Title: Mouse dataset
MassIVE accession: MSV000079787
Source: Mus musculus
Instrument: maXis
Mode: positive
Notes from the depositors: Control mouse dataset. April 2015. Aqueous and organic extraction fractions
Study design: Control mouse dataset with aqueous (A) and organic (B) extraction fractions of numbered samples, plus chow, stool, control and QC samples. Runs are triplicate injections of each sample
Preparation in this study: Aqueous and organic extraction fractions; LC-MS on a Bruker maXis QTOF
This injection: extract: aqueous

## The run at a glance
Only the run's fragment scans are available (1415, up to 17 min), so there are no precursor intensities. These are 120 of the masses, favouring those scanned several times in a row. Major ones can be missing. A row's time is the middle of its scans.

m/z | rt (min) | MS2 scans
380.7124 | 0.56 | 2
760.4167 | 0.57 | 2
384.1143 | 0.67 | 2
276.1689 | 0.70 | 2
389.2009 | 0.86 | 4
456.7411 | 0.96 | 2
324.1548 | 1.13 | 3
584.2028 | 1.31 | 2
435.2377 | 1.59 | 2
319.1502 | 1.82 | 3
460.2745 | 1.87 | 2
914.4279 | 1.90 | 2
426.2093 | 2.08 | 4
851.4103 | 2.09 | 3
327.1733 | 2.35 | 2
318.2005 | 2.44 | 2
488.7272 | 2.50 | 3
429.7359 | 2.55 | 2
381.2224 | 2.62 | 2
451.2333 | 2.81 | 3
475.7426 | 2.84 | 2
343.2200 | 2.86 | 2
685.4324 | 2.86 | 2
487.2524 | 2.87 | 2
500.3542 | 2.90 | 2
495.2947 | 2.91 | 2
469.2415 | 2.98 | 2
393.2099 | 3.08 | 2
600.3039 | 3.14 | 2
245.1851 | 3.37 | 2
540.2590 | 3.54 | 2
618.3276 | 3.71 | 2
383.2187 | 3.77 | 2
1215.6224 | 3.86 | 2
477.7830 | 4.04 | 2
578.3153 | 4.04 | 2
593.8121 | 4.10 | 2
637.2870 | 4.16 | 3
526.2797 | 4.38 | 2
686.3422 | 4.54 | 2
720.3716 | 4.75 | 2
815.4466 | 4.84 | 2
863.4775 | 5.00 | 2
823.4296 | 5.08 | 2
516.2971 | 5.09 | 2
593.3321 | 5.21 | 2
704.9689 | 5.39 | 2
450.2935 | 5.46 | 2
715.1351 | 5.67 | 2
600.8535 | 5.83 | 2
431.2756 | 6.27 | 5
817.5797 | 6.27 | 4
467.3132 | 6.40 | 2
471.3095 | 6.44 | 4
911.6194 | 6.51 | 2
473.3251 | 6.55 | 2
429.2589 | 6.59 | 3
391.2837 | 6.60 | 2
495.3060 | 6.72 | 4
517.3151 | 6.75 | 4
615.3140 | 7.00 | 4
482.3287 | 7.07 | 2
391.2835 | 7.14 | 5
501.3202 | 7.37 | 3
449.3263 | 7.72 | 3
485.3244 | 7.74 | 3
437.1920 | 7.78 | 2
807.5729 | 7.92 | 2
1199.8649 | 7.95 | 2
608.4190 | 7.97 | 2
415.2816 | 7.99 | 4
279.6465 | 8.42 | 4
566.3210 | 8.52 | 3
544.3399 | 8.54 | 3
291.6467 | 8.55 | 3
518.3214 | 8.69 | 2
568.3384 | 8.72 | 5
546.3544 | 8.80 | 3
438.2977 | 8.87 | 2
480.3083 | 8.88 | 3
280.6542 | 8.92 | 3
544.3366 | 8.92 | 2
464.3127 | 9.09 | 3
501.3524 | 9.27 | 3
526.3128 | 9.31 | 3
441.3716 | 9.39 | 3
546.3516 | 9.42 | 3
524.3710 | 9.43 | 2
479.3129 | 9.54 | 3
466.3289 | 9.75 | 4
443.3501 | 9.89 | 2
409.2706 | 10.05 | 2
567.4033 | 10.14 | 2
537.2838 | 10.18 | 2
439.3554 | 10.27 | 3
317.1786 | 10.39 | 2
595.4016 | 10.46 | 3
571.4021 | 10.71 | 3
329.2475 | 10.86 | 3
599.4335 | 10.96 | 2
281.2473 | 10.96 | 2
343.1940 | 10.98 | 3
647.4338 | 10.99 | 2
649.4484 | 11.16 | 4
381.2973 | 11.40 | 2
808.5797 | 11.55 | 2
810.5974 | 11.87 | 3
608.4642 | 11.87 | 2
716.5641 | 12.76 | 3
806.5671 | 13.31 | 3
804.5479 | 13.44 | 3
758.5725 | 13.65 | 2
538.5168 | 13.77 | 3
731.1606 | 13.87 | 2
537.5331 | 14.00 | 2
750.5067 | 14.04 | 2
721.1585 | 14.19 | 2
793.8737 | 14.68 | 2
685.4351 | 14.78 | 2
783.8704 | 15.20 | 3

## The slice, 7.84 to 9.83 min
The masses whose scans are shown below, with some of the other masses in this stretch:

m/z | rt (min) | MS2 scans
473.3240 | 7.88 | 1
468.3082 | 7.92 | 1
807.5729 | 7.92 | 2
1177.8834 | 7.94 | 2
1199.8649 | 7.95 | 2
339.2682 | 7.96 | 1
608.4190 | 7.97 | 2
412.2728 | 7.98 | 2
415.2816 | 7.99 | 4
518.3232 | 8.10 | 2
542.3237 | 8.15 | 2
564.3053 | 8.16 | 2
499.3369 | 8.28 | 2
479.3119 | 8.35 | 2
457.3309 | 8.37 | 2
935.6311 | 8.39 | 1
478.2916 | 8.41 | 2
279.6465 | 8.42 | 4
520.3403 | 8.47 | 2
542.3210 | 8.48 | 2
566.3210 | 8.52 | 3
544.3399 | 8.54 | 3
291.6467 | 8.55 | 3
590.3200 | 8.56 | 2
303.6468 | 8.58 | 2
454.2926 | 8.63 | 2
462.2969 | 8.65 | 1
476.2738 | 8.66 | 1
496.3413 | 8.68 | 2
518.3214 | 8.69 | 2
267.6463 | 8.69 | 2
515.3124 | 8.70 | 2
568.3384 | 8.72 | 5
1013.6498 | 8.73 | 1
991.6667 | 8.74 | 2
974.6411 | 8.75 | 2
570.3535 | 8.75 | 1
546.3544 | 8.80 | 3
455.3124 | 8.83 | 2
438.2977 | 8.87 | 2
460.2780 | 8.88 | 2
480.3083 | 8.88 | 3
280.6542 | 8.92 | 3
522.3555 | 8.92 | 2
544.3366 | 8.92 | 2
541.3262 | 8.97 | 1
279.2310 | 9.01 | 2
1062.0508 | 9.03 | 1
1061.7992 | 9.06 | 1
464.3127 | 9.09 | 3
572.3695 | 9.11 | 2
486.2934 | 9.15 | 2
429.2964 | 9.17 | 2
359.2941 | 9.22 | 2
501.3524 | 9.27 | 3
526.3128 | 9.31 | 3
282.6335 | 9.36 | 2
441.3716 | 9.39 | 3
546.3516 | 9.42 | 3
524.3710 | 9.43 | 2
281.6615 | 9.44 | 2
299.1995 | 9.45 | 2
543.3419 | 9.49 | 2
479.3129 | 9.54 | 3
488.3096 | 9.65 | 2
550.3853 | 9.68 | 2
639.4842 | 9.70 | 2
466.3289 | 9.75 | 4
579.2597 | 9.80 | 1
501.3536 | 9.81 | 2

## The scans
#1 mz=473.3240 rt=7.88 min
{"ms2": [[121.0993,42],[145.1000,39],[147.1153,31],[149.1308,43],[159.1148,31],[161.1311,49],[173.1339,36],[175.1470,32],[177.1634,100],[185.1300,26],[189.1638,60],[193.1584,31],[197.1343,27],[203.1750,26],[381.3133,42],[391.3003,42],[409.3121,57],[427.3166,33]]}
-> Tentative composition C29H45O5+. (p = 0.80).
Annotated peaks: 145.1000 C11H13+; 147.1153 C11H15+; 149.1308 C11H17+; 161.1311 C12H17+; 175.1470 C13H19+; 177.1634 C13H21+; 189.1638 C14H21+; 193.1584 C13H21O+; 381.3133 C27H41O+ loss of C2H4O4; 391.3003 C28H39O+; 427.3166 C28H43O3+ loss of CH2O2

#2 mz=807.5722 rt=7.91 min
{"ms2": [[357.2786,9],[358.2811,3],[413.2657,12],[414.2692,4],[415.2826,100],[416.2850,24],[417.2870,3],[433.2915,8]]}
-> Ion formula C48H80NaO8+; adduct and structure open. (p = 1.00). Likely class: Steroids and steroid derivatives.
Annotated peaks: 357.2786 C24H37O2+

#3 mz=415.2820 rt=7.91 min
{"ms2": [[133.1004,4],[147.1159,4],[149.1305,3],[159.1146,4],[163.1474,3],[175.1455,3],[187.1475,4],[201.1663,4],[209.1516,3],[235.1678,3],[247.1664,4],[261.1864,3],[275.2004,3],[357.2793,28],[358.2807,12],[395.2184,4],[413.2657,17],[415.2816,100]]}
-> C24H40O4, [M+Na]+: Deoxycholic acid or an isomer (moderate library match). CC(CCC(=O)O)C1CCC2C3CCC4CC(O)CCC4(C)C3CC(O)C12C Ambiguous: ChenoDeoxyCholic acid (CC(CCC(=O)O)C1CCC2C3C(O)CC4CC(O)CCC4(C)C3CCC12C) fits too. Belongs to Lipids and lipid-like molecules > Steroids and steroid derivatives.
Annotated peaks: 133.1004 C10H13+; 147.1159 C11H15+; 163.1474 C12H19+; 187.1475 C14H19+; 235.1678 C15H23O2+; 247.1664 C14H24NaO2+; 275.2004 C18H27O2+; 357.2793 C24H37O2+; 415.2816 C24H40NaO4+ (precursor)

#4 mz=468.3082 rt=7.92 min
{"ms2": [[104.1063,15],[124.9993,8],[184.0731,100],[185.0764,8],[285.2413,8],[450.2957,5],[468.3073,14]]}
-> [M+H]+ of LPC 14:0, C22H46NO7P (rule-based lipid annotation).
Annotated peaks: 104.1063 C5H14NO+; 124.9993 C2H6O4P+; 184.0731 C5H15NO4P+; 285.2413 C17H33O3+; 450.2957 C22H45NO6P+ loss of H2O; 468.3073 C22H47NO7P+ (precursor)

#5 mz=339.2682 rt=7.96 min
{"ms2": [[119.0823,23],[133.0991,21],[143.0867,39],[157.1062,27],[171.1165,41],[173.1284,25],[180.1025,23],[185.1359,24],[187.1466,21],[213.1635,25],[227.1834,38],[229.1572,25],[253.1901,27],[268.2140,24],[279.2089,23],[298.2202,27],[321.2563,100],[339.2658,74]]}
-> Tentative composition C24H35O+. Much of the strong signal is not assigned to this ion.

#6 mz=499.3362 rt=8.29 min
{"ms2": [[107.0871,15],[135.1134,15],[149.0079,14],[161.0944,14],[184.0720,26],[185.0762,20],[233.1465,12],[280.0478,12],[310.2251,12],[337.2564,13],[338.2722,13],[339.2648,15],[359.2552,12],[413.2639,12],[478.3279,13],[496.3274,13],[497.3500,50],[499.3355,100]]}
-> No confident match or formula.

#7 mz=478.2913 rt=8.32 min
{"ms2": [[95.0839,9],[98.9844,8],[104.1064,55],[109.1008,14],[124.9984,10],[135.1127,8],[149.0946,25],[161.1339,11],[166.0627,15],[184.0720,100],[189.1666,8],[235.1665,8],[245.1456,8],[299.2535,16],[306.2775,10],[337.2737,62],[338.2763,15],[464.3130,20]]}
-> Ion formula C23H45NO7P+; adduct and structure open. (p = 0.93). Likely class: Glycerophospholipids.
Annotated peaks: 98.9844 H4O4P+; 104.1064 C5H14NO+; 109.1008 C8H13+; 124.9984 C2H6O4P+; 149.0946 C10H13O+; 166.0627 C5H13NO3P+; 184.0720 C5H15NO4P+; 306.2775 C20H36NO+; 337.2737 C21H37O3+

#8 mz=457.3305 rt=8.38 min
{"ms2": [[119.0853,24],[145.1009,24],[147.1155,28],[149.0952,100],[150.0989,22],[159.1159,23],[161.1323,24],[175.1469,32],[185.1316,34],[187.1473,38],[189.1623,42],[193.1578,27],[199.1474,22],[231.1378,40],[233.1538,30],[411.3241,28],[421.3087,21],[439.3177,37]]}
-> Ion formula C29H45O4+; adduct and structure open. (p = 1.00).
Annotated peaks: 119.0853 C9H11+; 145.1009 C11H13+; 147.1155 C11H15+; 149.0952 C10H13O+; 159.1159 C12H15+; 161.1323 C12H17+; 175.1469 C13H19+; 185.1316 C14H17+; 187.1473 C14H19+; 189.1623 C14H21+; 193.1578 C13H21O+; 199.1474 C15H19+; 231.1378 C15H19O2+; 233.1538 C15H21O2+; 411.3241 C28H43O2+ loss of CH2O2; 421.3087 C29H41O2+ loss of 2 H2O; 439.3177 C29H43O3+ loss of H2O

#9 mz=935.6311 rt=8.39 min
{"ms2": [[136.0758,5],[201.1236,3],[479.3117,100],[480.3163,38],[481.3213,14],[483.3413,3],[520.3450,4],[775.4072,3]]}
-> Tentative composition C58H88NaO8+. (p = 0.74)

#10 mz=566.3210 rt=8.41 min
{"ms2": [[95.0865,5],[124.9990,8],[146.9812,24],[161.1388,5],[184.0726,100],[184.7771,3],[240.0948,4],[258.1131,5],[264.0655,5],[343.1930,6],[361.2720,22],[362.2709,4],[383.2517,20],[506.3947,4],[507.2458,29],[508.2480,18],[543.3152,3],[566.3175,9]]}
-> Ion formula C28H50NNaO7P+; adduct and structure open. (p = 1.00). Likely class: Glycerophospholipids.
Annotated peaks: 146.9812 C2H5NaO4P+; 507.2458 C25H41NaO7P+ loss of C3H9N; 566.3175 C28H50NNaO7P+ (precursor)

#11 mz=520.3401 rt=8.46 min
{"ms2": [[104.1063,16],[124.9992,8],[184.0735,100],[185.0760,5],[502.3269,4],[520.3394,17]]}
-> LPC 18:2, C26H50NO7P, [M+H]+; lysophosphatidylcholine by its class-specific fragments. The chain is known only by its carbons and double bonds.
Annotated peaks: 104.1063 C5H14NO+; 124.9992 C2H6O4P+; 184.0735 C5H15NO4P+; 520.3394 C26H51NO7P+ (precursor)

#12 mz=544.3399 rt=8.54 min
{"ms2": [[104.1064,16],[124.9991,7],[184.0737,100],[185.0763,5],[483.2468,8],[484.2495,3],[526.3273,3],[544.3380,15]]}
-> Level 3: LPC 20:4 | C28H50NO7P | [M+H]+.
Annotated peaks: 104.1064 C5H14NO+; 124.9991 C2H6O4P+; 544.3380 C28H51NO7P+ (precursor)

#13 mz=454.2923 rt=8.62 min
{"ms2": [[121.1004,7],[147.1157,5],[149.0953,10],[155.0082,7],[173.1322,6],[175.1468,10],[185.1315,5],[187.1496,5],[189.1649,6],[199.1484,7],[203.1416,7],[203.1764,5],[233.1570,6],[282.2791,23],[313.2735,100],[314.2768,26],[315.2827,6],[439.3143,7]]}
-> lysophosphatidylethanolamine; LPE 16:0; C21H44NO7P; [M+H]+. Branching and the place of the chain on the backbone are not determined.
Annotated peaks: 121.1004 C9H13+; 147.1157 C11H15+; 149.0953 C10H13O+; 173.1322 C13H17+; 175.1468 C13H19+; 185.1315 C14H17+; 199.1484 C15H19+; 203.1416 C14H19O+; 282.2791 C18H36NO+; 313.2735 C19H37O3+

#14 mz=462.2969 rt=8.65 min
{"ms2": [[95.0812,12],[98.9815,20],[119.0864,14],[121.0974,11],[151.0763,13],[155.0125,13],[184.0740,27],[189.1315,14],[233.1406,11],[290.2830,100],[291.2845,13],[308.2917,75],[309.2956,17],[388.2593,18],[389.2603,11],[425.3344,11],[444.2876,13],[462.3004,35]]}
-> Ion formula C23H45NO6P+; adduct and structure open. (p = 0.91). Likely class: Glycerophospholipids.
Annotated peaks: 233.1406 C14H19NO2+•; 290.2830 C20H36N+; 308.2917 C20H38NO+; 388.2593 C20H39NO4P+ loss of C3H6O2; 444.2876 C23H43NO5P+ loss of H2O; 462.3004 C23H45NO6P+ (precursor)

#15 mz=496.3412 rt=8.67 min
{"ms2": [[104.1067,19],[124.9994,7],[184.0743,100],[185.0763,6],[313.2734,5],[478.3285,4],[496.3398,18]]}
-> [M+H]+ of LPC 16:0, C24H50NO7P (rule-based lipid annotation).
Annotated peaks: 104.1067 C5H14NO+; 124.9994 C2H6O4P+; 313.2734 C19H37O3+; 478.3285 C24H49NO6P+ loss of H2O; 496.3398 C24H51NO7P+ (precursor)

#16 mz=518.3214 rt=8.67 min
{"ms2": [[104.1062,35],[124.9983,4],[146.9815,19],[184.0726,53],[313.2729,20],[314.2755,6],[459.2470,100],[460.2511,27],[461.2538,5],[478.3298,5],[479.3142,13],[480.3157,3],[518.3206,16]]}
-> Comes out with scan 15, and together they fit one molecule, C24H50NO7P, as [M+H]+ there and [M+Na]+ here. That would make the ion C24H50NNaO7P+.
Annotated peaks: 104.1062 C5H14NO+; 146.9815 C2H5NaO4P+; 313.2729 C19H37O3+; 459.2470 C21H41NaO7P+ loss of C3H9N; 478.3298 C24H49NO6P+ loss of HNaO; 479.3142 C24H48O7P+ loss of H2NNa; 518.3206 C24H50NNaO7P+ (precursor)

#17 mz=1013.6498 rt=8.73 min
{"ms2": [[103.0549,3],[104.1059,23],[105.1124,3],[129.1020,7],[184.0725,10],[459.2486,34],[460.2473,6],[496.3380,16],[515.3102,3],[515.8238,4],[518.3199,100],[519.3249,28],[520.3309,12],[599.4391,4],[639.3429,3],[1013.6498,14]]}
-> Comes out with scan 15, and together they fit one molecule, C24H50NO7P, as [M+H]+ there and [2M+Na]+ here. So this ion is probably C48H100N2NaO14P2+.
Annotated peaks: 104.1059 C5H14NO+; 1013.6498 C48H100N2NaO14P2+ (precursor)

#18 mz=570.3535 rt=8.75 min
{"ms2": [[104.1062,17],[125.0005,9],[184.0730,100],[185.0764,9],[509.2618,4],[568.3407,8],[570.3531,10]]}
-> [M+H]+ of LPC 22:5, C30H52NO7P (rule-based lipid annotation). The chain is known only by its carbons and double bonds.
Annotated peaks: 104.1062 C5H14NO+; 184.0730 C5H15NO4P+; 570.3531 C30H53NO7P+ (precursor)

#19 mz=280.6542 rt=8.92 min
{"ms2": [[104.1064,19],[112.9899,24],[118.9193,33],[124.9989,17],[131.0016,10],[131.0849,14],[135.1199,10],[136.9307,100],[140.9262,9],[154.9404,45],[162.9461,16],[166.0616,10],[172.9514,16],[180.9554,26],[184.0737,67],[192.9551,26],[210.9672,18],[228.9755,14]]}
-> Likely inorganic or metal-containing ion. (p = 0.80)

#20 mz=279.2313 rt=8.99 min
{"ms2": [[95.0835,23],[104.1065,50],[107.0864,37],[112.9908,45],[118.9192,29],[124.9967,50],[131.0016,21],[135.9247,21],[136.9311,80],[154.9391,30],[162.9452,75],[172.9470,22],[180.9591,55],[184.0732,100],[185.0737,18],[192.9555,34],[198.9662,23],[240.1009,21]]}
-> Unassigned.

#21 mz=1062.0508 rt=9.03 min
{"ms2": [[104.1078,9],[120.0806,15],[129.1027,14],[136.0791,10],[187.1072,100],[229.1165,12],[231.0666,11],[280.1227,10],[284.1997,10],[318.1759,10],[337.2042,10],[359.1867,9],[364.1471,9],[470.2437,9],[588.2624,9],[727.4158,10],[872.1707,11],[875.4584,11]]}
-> Unassigned.

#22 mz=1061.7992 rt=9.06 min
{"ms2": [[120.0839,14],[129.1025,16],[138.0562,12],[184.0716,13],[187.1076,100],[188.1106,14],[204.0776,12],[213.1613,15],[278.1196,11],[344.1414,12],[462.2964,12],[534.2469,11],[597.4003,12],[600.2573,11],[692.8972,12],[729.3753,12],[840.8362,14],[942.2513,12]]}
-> Unassigned.

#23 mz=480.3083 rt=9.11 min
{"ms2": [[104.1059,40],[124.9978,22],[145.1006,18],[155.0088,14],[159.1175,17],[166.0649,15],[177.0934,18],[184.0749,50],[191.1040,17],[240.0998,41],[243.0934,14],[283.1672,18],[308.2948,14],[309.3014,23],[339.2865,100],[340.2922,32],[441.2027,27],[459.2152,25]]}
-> Ion formula C23H47NO7P+; adduct and structure open.

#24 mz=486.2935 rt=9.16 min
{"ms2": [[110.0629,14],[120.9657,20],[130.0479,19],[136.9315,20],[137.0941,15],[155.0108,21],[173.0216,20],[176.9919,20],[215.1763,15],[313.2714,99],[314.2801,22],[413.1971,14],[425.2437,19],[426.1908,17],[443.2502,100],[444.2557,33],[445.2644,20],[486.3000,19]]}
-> Tentatively the lipid LPE O-18:2 (C23H46NO6P, [M+Na]+). A better scan would help confirm this. (p = 0.53).
Annotated peaks: 130.0479 C3H9NNaO3+; 137.0941 C7H14NaO+; 155.0108 C3H8O5P+; 176.9919 C3H7NaO5P+; 313.2714 C19H37O3+; 314.2801 C20H37NNa+; 425.2437 C21H39NaO5P+ loss of C2H7NO; 443.2502 C21H41NaO6P+ loss of C2H5N; 445.2644 C21H43NaO6P+ loss of C2H3N

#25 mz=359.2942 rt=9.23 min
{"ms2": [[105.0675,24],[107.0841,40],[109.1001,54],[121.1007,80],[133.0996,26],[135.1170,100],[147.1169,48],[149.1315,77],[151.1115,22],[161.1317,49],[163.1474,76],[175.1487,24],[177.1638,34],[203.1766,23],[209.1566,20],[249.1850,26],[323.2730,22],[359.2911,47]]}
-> Tentatively Lithocholic acid, CC(CCC(=O)O)C1CCC2C3CCC4CC(O)CCC4(C)C3CCC12C or a related isomer (C24H40O3, [M+H-H2O]+). (p = 0.53). Likely class: Steroids and steroid derivatives.
Possible structures for C24H40O3 [M+H-H2O]+ (probability): 47% Lithocholic acid, CC(CCC(=O)O)C1CCC2C3CCC4CC(O)CCC4(C)C3CCC12C; 4% CC(CCC(=O)O)C1CCC2C3CCC4CCCC(O)C4(C)C3CCC12C; 3% CC(CCC1CCC2C3CCC4CC(O)CCC4(C)C3CCC12C)C(=O)O; 46% something else
Annotated peaks: 107.0841 C8H11+; 109.1001 C8H13+; 121.1007 C9H13+; 133.0996 C10H13+; 135.1170 C10H15+; 147.1169 C11H15+; 149.1315 C11H17+; 151.1115 C10H15O+; 161.1317 C12H17+; 163.1474 C12H19+; 177.1638 C13H21+; 249.1850 C16H25O2+; 323.2730 C24H35+ loss of 2 H2O; 359.2911 C24H39O2+ (precursor)

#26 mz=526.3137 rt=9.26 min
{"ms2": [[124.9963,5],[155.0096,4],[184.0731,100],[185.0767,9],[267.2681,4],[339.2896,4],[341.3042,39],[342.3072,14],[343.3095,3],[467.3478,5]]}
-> Tentatively the lipid LPS 18:0 (C24H48NO9P, [M+H]+). (p = 0.55).
Annotated peaks: 155.0096 C3H8O5P+; 184.0731 C5H15NO4P+; 341.3042 C21H41O3+

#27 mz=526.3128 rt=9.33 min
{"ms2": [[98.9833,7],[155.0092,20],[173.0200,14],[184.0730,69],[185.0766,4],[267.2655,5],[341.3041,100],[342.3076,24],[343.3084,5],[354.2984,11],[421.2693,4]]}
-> Tentatively the lipid LPS 18:0 (C24H48NO9P, [M+H]+). (p = 0.57).
Annotated peaks: 98.9833 H4O4P+; 155.0092 C3H8O5P+; 173.0200 C3H10O6P+; 184.0730 C5H15NO4P+; 267.2655 C18H35O+; 341.3041 C21H41O3+; 354.2984 C21H40NO3+; 421.2693 C21H42O6P+

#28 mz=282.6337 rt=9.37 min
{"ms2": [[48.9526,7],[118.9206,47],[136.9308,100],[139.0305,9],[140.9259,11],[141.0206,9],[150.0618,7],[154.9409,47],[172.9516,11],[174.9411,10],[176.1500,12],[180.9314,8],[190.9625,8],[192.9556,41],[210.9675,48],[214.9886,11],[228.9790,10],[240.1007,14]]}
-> Likely inorganic or metal-containing ion. (p = 0.80)

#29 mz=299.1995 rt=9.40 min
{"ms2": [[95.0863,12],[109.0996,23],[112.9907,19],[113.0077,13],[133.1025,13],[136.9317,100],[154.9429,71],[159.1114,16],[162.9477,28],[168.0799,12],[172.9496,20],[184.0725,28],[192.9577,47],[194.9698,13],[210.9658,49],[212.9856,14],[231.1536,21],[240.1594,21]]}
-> Tentative composition C20H27O2+. The call may need more than this one scan. Much of the strong signal is not assigned to this ion.

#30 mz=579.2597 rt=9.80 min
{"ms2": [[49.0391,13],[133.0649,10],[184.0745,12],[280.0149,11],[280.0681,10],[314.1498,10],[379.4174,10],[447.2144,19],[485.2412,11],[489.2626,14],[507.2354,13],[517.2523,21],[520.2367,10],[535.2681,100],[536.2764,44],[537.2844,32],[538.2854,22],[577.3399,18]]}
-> Precursor loses CO2 to 535.2681, C5H8O4 to 447.2144.

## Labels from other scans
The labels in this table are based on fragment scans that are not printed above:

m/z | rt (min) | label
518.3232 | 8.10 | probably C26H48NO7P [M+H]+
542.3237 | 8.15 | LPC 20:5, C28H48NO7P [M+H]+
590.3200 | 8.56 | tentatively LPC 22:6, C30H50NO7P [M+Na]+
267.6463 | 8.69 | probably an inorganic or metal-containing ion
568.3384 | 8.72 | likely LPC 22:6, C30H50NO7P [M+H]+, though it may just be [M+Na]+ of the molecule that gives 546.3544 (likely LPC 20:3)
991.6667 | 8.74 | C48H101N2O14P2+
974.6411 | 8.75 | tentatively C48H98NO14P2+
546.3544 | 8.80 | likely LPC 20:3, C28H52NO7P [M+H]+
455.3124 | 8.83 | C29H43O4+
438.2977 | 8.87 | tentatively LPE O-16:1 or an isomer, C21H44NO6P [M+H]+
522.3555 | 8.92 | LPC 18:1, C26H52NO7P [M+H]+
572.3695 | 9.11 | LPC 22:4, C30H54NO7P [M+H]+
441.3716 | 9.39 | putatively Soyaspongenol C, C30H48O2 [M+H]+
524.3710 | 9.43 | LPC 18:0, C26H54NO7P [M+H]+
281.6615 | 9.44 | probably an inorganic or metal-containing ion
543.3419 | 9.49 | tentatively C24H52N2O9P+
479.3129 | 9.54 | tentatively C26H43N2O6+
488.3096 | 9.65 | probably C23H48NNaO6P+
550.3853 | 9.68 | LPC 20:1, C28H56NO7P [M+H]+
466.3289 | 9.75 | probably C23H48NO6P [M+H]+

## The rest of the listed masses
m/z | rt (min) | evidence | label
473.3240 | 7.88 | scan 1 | tentatively C29H45O5+
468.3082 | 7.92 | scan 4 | LPC 14:0, C22H46NO7P [M+H]+
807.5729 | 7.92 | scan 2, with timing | probably [2M+Na]+ of the molecule that gives 415.2816 (tentatively Deoxycholic acid or an isomer)
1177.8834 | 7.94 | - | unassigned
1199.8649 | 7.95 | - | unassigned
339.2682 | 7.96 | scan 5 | tentatively C24H35O+ (the spectrum may be mixed)
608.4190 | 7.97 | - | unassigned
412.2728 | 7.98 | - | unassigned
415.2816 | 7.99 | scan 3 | tentatively Deoxycholic acid or an isomer, C24H40O4 [M+Na]+
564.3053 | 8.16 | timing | probably [M+Na]+ of the molecule that gives 542.3237 (LPC 20:5)
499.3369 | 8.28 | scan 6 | unassigned
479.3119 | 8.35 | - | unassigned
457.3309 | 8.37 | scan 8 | C29H45O4+
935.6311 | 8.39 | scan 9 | tentatively C58H88NaO8+
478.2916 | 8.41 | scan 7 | C23H45NO7P+
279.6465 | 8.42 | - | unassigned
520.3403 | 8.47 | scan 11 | LPC 18:2, C26H50NO7P [M+H]+
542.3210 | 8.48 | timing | probably [M+Na]+ of the molecule that gives 520.3403 (LPC 18:2)
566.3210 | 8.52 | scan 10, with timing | probably [M+Na]+ of the molecule that gives 544.3399 (LPC 20:4)
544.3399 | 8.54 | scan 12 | LPC 20:4, C28H50NO7P [M+H]+
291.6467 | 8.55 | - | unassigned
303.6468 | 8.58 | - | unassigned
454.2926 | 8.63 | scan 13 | LPE 16:0, C21H44NO7P [M+H]+
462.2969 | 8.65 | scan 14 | C23H45NO6P+
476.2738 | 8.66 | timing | probably [M+Na]+ of the molecule that gives 454.2926 (LPE 16:0)
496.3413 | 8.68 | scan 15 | LPC 16:0, C24H50NO7P [M+H]+
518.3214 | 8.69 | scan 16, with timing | probably [M+Na]+ of the molecule that gives 496.3413 (LPC 16:0)
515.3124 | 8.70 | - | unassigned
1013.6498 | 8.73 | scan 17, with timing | probably [2M+Na]+ of the molecule that gives 496.3413 (LPC 16:0)
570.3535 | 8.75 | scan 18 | LPC 22:5, C30H52NO7P [M+H]+
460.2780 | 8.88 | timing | probably [M+Na]+ of the molecule that gives 438.2977 (tentatively LPE O-16:1 or an isomer)
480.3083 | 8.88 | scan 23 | probably C23H47NO7P+
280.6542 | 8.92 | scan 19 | probably an inorganic or metal-containing ion
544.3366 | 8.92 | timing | probably [M+Na]+ of the molecule that gives 522.3555 (LPC 18:1)
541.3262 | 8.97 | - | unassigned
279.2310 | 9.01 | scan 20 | unassigned
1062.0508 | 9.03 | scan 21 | unassigned
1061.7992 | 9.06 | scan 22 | unassigned
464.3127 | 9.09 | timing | probably [M+H]+ of the molecule that gives 486.2934 (tentatively LPE O-18:2)
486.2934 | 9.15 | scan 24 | tentatively LPE O-18:2, C23H46NO6P [M+Na]+
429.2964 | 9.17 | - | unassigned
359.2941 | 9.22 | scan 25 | tentatively Lithocholic acid or an isomer, C24H40O3 [M+H-H2O]+
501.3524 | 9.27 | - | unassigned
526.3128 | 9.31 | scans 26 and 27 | tentatively LPS 18:0, C24H48NO9P [M+H]+
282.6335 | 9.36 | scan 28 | probably an inorganic or metal-containing ion
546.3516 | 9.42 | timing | probably [M+Na]+ of the molecule that gives 524.3710 (LPC 18:0)
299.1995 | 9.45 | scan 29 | tentatively C20H27O2+ (the spectrum may be mixed)
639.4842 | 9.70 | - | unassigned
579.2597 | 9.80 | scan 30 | unassigned
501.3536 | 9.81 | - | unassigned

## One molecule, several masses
- At 7.99 min, 2 masses probably come from one molecule, tentatively Deoxycholic acid or an isomer (C24H40O4): 415.2816 [M+Na]+ and 807.5729 [2M+Na]+.
- At 8.15 min, 2 masses probably come from one molecule, LPC 20:5 (C28H48NO7P): 542.3237 [M+H]+ and 564.3053 [M+Na]+.
- At 8.47 min, 2 masses probably come from one molecule, LPC 18:2 (C26H50NO7P): 520.3403 [M+H]+ and 542.3210 [M+Na]+.
- At 8.54 min, 2 masses probably come from one molecule, LPC 20:4 (C28H50NO7P): 544.3399 [M+H]+ and 566.3210 [M+Na]+.
- At 8.63 min, 2 masses probably come from one molecule, LPE 16:0 (C21H44NO7P): 454.2926 [M+H]+ and 476.2738 [M+Na]+.
- At 8.68 min, 3 masses probably come from one molecule, LPC 16:0 (C24H50NO7P): 496.3413 [M+H]+, 518.3214 [M+Na]+ and 1013.6498 [2M+Na]+.
- At 8.87 min, 2 masses probably come from one molecule, tentatively LPE O-16:1 or an isomer (C21H44NO6P): 438.2977 [M+H]+ and 460.2780 [M+Na]+.
- At 8.92 min, 2 masses probably come from one molecule, LPC 18:1 (C26H52NO7P): 522.3555 [M+H]+ and 544.3366 [M+Na]+.
- At 9.15 min, 2 masses probably come from one molecule, tentatively LPE O-18:2 (C23H46NO6P): 486.2934 [M+Na]+ and 464.3127 [M+H]+.
- At 9.43 min, 2 masses probably come from one molecule, LPC 18:0 (C26H54NO7P): 524.3710 [M+H]+ and 546.3516 [M+Na]+.